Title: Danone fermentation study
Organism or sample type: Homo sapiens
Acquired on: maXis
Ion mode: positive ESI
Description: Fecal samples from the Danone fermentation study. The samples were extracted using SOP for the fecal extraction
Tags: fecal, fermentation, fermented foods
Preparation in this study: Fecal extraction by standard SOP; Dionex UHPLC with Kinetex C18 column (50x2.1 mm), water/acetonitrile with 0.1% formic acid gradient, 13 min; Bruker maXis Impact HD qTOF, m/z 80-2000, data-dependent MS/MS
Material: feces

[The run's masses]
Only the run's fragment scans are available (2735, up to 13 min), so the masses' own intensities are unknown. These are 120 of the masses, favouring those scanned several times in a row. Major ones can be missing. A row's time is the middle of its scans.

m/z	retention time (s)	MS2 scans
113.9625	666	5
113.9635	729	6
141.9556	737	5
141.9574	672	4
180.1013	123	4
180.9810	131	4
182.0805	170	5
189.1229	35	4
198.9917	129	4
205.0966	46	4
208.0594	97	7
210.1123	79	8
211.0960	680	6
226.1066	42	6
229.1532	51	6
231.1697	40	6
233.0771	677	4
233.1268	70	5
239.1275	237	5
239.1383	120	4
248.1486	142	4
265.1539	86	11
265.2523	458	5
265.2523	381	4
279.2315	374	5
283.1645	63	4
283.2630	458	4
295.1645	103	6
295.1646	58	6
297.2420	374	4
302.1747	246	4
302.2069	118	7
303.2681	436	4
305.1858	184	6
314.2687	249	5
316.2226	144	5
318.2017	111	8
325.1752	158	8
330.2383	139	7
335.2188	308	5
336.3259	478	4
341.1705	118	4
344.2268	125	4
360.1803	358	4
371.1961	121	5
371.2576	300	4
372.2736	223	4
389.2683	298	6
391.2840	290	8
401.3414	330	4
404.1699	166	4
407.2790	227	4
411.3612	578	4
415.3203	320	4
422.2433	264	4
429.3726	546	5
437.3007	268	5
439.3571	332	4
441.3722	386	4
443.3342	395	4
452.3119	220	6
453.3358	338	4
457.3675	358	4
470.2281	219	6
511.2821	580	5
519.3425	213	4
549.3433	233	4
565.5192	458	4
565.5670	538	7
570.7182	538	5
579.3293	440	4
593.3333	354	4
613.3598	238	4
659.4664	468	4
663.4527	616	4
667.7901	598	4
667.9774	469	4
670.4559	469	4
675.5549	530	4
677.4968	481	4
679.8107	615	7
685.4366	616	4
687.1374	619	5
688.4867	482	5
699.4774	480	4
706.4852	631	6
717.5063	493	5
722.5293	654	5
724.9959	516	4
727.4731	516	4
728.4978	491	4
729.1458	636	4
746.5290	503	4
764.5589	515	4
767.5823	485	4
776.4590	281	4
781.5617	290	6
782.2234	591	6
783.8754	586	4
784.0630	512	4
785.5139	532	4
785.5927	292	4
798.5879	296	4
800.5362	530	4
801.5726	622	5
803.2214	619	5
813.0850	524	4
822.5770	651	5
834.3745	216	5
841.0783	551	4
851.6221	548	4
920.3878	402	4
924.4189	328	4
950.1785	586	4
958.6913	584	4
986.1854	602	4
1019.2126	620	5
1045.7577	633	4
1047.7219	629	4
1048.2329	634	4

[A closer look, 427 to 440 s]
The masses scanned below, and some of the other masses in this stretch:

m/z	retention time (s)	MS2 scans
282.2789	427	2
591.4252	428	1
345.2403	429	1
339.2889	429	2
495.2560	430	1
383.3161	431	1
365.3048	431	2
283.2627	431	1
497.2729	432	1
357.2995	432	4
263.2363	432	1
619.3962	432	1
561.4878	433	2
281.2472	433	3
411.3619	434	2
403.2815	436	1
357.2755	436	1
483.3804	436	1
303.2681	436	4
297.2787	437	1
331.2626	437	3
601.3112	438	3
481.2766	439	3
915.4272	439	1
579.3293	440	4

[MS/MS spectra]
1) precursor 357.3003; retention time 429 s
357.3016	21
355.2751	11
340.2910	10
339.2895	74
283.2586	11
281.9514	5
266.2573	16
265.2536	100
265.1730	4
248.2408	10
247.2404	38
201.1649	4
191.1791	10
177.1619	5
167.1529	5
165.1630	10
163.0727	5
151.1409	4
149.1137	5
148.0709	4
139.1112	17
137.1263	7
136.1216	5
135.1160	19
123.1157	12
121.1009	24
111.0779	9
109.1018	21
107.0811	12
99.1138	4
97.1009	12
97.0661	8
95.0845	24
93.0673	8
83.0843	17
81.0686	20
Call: Composition C21H41O4+; not identified further. A better scan would help confirm this.

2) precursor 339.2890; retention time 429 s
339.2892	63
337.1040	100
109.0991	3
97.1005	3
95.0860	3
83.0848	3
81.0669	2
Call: Ion formula probably C21H39O3+. A better scan would help confirm this. Some main peaks are unassigned, so the spectrum may be mixed.

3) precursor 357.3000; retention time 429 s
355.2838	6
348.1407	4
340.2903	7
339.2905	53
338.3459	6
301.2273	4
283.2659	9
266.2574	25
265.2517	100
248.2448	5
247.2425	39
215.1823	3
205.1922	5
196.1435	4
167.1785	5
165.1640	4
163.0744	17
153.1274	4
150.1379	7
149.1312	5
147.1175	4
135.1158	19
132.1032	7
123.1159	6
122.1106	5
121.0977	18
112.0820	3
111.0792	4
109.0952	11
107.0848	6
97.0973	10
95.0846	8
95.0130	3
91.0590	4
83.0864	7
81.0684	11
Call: Composition C21H41O4+; not identified further. A better scan would help confirm this.

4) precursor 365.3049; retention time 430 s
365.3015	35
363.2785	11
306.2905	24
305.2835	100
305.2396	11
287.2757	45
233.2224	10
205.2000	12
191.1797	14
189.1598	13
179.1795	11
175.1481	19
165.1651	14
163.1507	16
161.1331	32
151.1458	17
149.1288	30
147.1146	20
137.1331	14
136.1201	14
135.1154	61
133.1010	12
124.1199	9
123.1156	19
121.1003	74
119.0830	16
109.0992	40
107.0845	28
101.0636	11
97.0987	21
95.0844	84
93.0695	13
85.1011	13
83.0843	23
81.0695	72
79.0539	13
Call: Composition C23H41O3+; not identified further.

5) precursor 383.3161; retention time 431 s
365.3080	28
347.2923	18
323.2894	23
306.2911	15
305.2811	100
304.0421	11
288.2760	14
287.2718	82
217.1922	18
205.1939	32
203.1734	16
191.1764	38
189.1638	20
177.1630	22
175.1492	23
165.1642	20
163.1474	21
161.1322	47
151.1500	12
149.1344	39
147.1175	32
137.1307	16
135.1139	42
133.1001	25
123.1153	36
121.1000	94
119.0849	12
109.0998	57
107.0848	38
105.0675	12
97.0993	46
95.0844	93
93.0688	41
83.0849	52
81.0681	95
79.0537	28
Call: Ion C23H43O4+, likely [M+H]+ of C23H42O4; structure open. Estimated probability 0.93.
Possible structures for C23H42O4 [M+H]+ (probability): 2,4-dihydroxyhenicosa-12,15-dienyl acetate, CCCCCC=CCC=CCCCCCCCC(O)CC(O)COC(C)=O 0.37 | something else 0.63
Peak assignments: 79.0537: C6H7+ | 83.0849: C6H11+ | 93.0688: C7H9+ | 95.0844: C7H11+ | 107.0848: C8H11+ | 109.0998: C8H13+ | 119.0849: C9H11+ | 121.1000: C9H13+ | 123.1153: C9H15+ | 133.1001: C10H13+ | 161.1322: C12H17+ | 163.1474: C12H19+ | 177.1630: C13H21+ | 205.1939: C15H25+ | 287.2718: C21H35+ | 305.2811: C21H37O+ | 347.2923: C23H39O2+

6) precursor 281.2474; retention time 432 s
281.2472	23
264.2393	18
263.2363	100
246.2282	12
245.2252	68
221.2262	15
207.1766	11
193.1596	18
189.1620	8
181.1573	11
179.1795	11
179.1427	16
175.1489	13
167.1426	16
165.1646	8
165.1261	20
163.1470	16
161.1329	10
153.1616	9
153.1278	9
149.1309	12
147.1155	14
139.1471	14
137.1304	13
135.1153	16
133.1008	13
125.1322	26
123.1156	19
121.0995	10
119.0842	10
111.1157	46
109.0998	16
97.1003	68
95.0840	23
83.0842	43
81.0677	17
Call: Ion C18H33O2+, likely [M+H]+ of C18H32O2; structure open. Estimated probability 0.83. Class: Fatty Acyls.
Peak assignments: 83.0842: C6H11+ | 97.1003: C7H13+ | 109.0998: C8H13+ | 111.1157: C8H15+ | 119.0842: C9H11+ | 123.1156: C9H15+ | 125.1322: C9H17+ | 133.1008: C10H13+ | 135.1153: C10H15+ | 139.1471: C10H19+ | 147.1155: C11H15+ | 149.1309: C11H17+ | 163.1470: C12H19+ | 165.1261: C11H17O+ | 167.1426: C11H19O+ | 179.1427: C12H19O+ | 181.1573: C12H21O+ | 245.2252: C18H29+ | 263.2363: C18H31O+ | 281.2472: C18H33O2+ precursor

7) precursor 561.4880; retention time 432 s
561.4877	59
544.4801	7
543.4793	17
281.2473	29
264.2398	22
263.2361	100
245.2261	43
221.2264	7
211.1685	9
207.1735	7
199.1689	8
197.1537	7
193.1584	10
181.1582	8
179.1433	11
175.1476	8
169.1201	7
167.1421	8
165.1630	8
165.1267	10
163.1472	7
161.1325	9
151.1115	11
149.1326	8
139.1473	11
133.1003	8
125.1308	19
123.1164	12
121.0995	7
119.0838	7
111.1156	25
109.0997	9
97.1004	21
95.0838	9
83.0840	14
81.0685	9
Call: Appears at about the same time as scan 6, and together they fit one molecule, C18H32O2, as [M+H]+ there and [2M+H]+ here. That would make the ion C36H65O4+.
Peak assignments: 81.0685: C6H9+ | 97.1004: C7H13+ | 109.0997: C8H13+ | 111.1156: C8H15+ | 123.1164: C9H15+ | 133.1003: C10H13+ | 139.1473: C10H19+ | 149.1326: C11H17+ | 151.1115: C10H15O+ | 161.1325: C12H17+ | 163.1472: C12H19+ | 165.1267: C11H17O+ | 165.1630: C12H21+ | 167.1421: C11H19O+ | 175.1476: C13H19+ | 181.1582: C12H21O+ | 193.1584: C13H21O+ | 199.1689: C12H23O2+ | 207.1735: C14H23O+ | 211.1685: C13H23O2+ | 263.2361: C18H31O+ | 561.4877: C36H65O4+ precursor

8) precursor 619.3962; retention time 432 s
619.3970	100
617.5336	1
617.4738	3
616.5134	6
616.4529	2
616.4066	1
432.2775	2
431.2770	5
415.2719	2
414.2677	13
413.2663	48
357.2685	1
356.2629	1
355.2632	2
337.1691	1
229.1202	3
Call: Ion formula probably C37H56NaO6+. This ion alone may not settle the call. Estimated probability 0.70.
Peak assignments: 229.1202: C15H17O2+ | 413.2663: C26H37O4+ | 431.2770: C26H39O5+ | 619.3970: C37H56NaO6+ precursor

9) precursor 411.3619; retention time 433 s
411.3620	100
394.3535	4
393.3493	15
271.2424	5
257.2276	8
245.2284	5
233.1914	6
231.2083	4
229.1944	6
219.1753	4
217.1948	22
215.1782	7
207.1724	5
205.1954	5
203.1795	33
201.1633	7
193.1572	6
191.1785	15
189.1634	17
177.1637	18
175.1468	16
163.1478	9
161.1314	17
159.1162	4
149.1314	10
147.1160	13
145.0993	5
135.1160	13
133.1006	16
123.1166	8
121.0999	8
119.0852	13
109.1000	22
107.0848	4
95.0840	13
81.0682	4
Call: Ion C29H47O+, likely [M+H]+ of C29H46O; structure open. Estimated probability 0.86. Class: Prenol lipids.
Possible structures for C29H46O [M+H]+ (probability): CC1(C)CCC2CCC3(C)C(=CCC4C5(C)CCC(=O)C(C)(C)C5CCC43C)C2C1 0.29 | CC1CCC2(C)CCC3(C)C(=CCC4C5(C)CCC(=O)C(C)C5CCC43C)C2C1C 0.03 | something else 0.68
Peak assignments: 95.0840: C7H11+ | 107.0848: C8H11+ | 109.1000: C8H13+ | 119.0852: C9H11+ | 121.0999: C9H13+ | 123.1166: C9H15+ | 133.1006: C10H13+ | 135.1160: C10H15+ | 147.1160: C11H15+ | 149.1314: C11H17+ | 159.1162: C12H15+ | 161.1314: C12H17+ | 163.1478: C12H19+ | 175.1468: C13H19+ | 177.1637: C13H21+ | 189.1634: C14H21+ | 191.1785: C14H23+ | 193.1572: C13H21O+ | 201.1633: C15H21+ | 207.1724: C14H23O+ | 215.1782: C16H23+ | 217.1948: C16H25+ | 229.1944: C17H25+ | 393.3493: C29H45+ | 411.3620: C29H47O+ precursor

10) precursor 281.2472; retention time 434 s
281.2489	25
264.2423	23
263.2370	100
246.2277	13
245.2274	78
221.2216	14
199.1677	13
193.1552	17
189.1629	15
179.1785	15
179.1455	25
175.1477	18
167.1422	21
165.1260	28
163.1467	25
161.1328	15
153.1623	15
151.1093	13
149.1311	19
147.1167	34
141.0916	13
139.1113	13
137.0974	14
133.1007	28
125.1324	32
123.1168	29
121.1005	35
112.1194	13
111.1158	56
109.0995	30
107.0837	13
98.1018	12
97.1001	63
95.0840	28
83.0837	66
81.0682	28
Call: Ion C18H33O2+, likely [M+H]+ of C18H32O2; structure open.

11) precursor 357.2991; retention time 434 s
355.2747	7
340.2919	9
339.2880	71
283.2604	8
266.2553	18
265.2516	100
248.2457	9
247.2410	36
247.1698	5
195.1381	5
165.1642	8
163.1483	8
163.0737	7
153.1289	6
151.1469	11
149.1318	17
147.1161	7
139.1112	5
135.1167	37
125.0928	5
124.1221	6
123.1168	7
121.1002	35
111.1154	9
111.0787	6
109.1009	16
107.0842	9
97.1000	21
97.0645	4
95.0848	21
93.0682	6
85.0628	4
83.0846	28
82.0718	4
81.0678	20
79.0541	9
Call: [M+H]+ of MG 18:1, C21H40O4; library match, given at the level the spectrum supports.
Peak assignments: 79.0541: C6H7+ | 83.0846: C6H11+ | 95.0848: C7H11+ | 97.0645: C6H9O+ | 97.1000: C7H13+ | 107.0842: C8H11+ | 109.1009: C8H13+ | 111.1154: C8H15+ | 121.1002: C9H13+ | 123.1168: C9H15+ | 135.1167: C10H15+ | 139.1112: C9H15O+ | 149.1318: C11H17+ | 151.1469: C11H19+ | 247.2410: C18H31+ | 265.2516: C18H33O+ | 339.2880: C21H39O3+

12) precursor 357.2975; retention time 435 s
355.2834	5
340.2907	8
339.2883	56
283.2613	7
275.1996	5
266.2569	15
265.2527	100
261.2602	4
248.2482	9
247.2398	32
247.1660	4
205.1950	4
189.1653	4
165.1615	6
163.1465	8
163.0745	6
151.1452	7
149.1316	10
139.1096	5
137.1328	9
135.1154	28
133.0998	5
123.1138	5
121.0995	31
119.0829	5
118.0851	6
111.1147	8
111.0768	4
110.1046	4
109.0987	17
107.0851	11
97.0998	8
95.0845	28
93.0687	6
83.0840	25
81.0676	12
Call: Fragments with one fitting formula: 149.1316 C11H17+, 118.0851 C5H12NO2+, 107.0851 C8H11+, 95.0845 C7H11+.

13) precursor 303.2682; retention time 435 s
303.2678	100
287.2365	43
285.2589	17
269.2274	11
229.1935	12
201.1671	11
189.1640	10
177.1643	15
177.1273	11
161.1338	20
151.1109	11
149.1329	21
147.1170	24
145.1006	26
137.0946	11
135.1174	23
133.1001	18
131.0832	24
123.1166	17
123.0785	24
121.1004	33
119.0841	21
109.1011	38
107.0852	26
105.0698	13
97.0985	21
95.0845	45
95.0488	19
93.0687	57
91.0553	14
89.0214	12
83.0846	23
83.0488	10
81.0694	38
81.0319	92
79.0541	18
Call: Composition C21H35O+; not identified further. Estimated probability 1.00.
Possible structures for C21H34O [M+H]+ (probability): 2-[(8Z,11Z)-heptadeca-8,11-dienyl]furan, CCCCCC=CCC=CCCCCCCCc1ccco1 0.11 | something else 0.89
Peak assignments: 79.0541: C6H7+ | 81.0694: C6H9+ | 83.0488: C5H7O+ | 83.0846: C6H11+ | 93.0687: C7H9+ | 95.0488: C6H7O+ | 95.0845: C7H11+ | 105.0698: C8H9+ | 107.0852: C8H11+ | 109.1011: C8H13+ | 119.0841: C9H11+ | 121.1004: C9H13+ | 123.1166: C9H15+ | 133.1001: C10H13+ | 137.0946: C9H13O+ | 145.1006: C11H13+ | 147.1170: C11H15+ | 151.1109: C10H15O+ | 177.1273: C12H17O+ | 229.1935: C17H25+ | 287.2365: C20H31O+ | 303.2678: C21H35O+ precursor

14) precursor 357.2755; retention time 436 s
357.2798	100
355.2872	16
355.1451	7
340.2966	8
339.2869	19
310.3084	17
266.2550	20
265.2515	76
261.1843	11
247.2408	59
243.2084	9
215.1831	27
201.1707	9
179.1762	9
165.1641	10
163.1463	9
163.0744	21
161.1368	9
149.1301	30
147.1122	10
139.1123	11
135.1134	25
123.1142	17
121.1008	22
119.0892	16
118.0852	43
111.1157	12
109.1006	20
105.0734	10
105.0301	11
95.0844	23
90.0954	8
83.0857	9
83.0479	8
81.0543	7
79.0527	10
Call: Ranked ion formulas (unconfirmed): C19H37N2O4+, score 0.08. Fragments with one fitting formula: 147.1122 C6H15N2O2+, 121.1008 C9H13+, 118.0852 C5H12NO2+, 111.1157 C8H15+, 109.1006 C8H13+, 83.0857 C6H11+.

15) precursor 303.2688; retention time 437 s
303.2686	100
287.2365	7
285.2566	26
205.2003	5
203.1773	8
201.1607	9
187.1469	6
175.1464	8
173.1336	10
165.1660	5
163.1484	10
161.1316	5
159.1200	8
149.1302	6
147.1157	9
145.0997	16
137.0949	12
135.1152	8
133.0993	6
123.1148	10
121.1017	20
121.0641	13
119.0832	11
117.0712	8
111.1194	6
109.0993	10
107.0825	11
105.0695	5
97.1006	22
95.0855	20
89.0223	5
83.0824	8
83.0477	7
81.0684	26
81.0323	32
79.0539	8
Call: Mass differences fit H2O to 285.2566. Fragments with one fitting formula: 161.1316 C12H17+, 147.1157 C11H15+, 121.0641 C8H9O+, 105.0695 C8H9+, 97.1006 C7H13+, 95.0855 C7H11+, 89.0223 C3H5O3+, 79.0539 C6H7+.

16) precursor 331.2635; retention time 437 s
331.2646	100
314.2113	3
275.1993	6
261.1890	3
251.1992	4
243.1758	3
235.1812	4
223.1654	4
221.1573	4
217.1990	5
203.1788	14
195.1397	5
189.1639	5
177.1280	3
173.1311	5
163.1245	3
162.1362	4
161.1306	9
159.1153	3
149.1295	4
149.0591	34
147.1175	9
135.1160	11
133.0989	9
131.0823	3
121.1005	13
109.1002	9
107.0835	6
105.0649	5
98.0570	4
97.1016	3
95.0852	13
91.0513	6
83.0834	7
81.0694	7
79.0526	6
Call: Mass differences fit C4H8 to 275.1993. Fragments with one fitting formula: 173.1311 C13H17+, 135.1160 C10H15+, 121.1005 C9H13+, 109.1002 C8H13+, 105.0649 C3H9N2O2+, 95.0852 C7H11+, 81.0694 C6H9+.

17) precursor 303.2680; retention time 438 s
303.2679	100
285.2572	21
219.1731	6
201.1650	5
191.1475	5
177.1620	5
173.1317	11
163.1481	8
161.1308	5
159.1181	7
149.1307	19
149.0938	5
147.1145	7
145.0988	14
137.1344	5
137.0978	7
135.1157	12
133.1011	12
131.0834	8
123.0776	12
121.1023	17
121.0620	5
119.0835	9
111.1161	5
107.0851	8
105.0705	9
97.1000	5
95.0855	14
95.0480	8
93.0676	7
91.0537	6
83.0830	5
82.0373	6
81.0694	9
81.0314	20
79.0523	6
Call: Composition C21H35O+; not identified further.

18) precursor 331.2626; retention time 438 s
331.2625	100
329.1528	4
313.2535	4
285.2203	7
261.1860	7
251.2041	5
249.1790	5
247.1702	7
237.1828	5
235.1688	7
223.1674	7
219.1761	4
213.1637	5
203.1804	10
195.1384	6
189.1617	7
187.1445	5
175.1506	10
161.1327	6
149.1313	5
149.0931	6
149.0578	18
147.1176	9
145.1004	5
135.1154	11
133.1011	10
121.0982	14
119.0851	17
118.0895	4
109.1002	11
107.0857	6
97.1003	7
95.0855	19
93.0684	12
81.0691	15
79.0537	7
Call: Tentatively the lipid FA 22:5 (C22H34O2, [M+H]+).

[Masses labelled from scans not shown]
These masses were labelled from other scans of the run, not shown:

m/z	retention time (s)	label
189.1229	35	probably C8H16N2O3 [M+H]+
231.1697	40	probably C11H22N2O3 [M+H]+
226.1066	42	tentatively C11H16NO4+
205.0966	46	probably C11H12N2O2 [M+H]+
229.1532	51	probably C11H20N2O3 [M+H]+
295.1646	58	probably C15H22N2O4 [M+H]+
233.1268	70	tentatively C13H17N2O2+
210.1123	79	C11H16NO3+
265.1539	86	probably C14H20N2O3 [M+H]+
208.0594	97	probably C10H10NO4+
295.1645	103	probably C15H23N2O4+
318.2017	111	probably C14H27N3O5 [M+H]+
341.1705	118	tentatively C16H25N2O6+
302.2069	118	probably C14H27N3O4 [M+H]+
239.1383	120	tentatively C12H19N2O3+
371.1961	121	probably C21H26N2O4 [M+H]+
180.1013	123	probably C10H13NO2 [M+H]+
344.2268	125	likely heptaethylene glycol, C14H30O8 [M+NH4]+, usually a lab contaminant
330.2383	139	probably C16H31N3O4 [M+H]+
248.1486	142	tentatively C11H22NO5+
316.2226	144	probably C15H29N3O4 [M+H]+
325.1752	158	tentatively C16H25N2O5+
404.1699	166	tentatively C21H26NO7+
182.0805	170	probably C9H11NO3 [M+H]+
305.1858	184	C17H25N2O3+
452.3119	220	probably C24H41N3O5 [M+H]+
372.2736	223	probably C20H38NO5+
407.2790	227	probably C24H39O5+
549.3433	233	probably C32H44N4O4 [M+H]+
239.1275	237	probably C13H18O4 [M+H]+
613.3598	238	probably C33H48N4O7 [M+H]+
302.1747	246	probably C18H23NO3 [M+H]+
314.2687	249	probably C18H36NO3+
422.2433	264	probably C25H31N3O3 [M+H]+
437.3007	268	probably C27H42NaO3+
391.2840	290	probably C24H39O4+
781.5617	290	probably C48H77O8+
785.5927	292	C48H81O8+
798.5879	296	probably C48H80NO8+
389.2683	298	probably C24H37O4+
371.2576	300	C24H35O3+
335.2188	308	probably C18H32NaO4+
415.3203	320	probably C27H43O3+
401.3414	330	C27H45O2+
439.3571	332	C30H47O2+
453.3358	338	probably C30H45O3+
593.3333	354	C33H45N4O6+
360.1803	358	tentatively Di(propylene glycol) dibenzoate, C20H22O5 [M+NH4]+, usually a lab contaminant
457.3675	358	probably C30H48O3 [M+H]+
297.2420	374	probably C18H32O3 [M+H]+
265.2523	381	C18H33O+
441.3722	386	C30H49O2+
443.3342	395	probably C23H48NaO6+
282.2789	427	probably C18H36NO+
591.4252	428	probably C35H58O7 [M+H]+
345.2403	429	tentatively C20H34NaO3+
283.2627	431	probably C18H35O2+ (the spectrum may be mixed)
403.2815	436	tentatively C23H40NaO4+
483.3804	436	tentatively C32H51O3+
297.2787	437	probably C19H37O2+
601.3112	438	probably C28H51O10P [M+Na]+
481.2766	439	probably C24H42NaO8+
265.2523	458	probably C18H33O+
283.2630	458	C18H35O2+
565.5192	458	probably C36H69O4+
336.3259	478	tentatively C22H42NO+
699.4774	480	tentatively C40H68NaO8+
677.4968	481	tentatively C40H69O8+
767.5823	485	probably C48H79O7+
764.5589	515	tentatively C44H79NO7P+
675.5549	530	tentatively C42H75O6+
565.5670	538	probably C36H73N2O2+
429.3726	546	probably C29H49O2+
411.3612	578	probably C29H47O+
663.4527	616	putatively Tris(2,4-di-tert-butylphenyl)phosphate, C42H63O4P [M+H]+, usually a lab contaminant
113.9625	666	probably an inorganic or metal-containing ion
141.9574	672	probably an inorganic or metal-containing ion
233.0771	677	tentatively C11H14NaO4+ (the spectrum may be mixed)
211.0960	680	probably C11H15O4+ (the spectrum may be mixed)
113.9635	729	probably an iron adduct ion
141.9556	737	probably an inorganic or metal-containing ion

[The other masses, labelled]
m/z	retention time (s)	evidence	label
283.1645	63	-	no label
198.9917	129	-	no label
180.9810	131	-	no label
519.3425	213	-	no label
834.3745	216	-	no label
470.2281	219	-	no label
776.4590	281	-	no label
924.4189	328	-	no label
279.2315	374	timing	probably [M+H-H2O]+ of the molecule that gives 297.2420 (C18H32O3)
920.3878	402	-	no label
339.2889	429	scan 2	tentatively C21H39O3+ (the spectrum may be mixed)
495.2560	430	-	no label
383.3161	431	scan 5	probably C23H42O4 [M+H]+
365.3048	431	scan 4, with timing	probably [M+H-H2O]+ of the molecule that gives 383.3161 (C23H42O4)
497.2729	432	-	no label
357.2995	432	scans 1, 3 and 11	putatively MG 18:1, C21H40O4 [M+H]+
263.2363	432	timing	probably [M+H-H2O]+ of the molecule that gives 281.2472 (C18H32O2)
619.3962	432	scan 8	tentatively C37H56NaO6+
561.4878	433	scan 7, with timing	probably [2M+H]+ of the molecule that gives 281.2472 (C18H32O2)
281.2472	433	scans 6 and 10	probably C18H32O2 [M+H]+
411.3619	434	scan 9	probably C29H46O [M+H]+
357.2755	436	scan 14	no label
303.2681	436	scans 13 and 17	C21H35O+
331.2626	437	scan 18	tentatively FA 22:5, C22H34O2 [M+H]+
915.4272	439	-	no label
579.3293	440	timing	probably [M+H]+ of the molecule that gives 601.3112 (C28H51O10P)
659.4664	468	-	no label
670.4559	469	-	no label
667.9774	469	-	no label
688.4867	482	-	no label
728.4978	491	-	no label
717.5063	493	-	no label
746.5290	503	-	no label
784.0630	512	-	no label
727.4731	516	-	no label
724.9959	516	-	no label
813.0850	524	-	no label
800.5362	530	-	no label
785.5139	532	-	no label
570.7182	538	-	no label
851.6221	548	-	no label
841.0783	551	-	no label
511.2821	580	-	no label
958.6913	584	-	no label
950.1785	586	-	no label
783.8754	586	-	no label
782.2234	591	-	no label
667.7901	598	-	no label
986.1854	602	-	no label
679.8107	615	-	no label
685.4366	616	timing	probably [M+Na]+ of the molecule that gives 663.4527 (putatively Tris(2,4-di-tert-butylphenyl)phosphate), usually a lab contaminant
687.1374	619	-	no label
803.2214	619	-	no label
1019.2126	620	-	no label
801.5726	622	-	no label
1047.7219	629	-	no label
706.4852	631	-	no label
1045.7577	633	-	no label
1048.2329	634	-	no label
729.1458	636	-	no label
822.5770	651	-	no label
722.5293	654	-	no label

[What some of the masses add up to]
- At 374 s, 2 masses probably come from one molecule, C18H32O3: 297.2420 [M+H]+ and 279.2315 [M+H-H2O]+.
- At 431 s, 2 masses probably come from one molecule, C23H42O4: 383.3161 [M+H]+ and 365.3048 [M+H-H2O]+.
- At 433 s, 3 masses probably come from one molecule, C18H32O2: 281.2472 [M+H]+, 263.2363 [M+H-H2O]+ and 561.4878 [2M+H]+.
- At 438 s, 2 masses probably come from one molecule, C28H51O10P: 601.3112 [M+Na]+ and 579.3293 [M+H]+.
- At 616 s, 2 masses probably come from one molecule, putatively Tris(2,4-di-tert-butylphenyl)phosphate (C42H63O4P), usually a lab contaminant: 663.4527 [M+H]+ and 685.4366 [M+Na]+.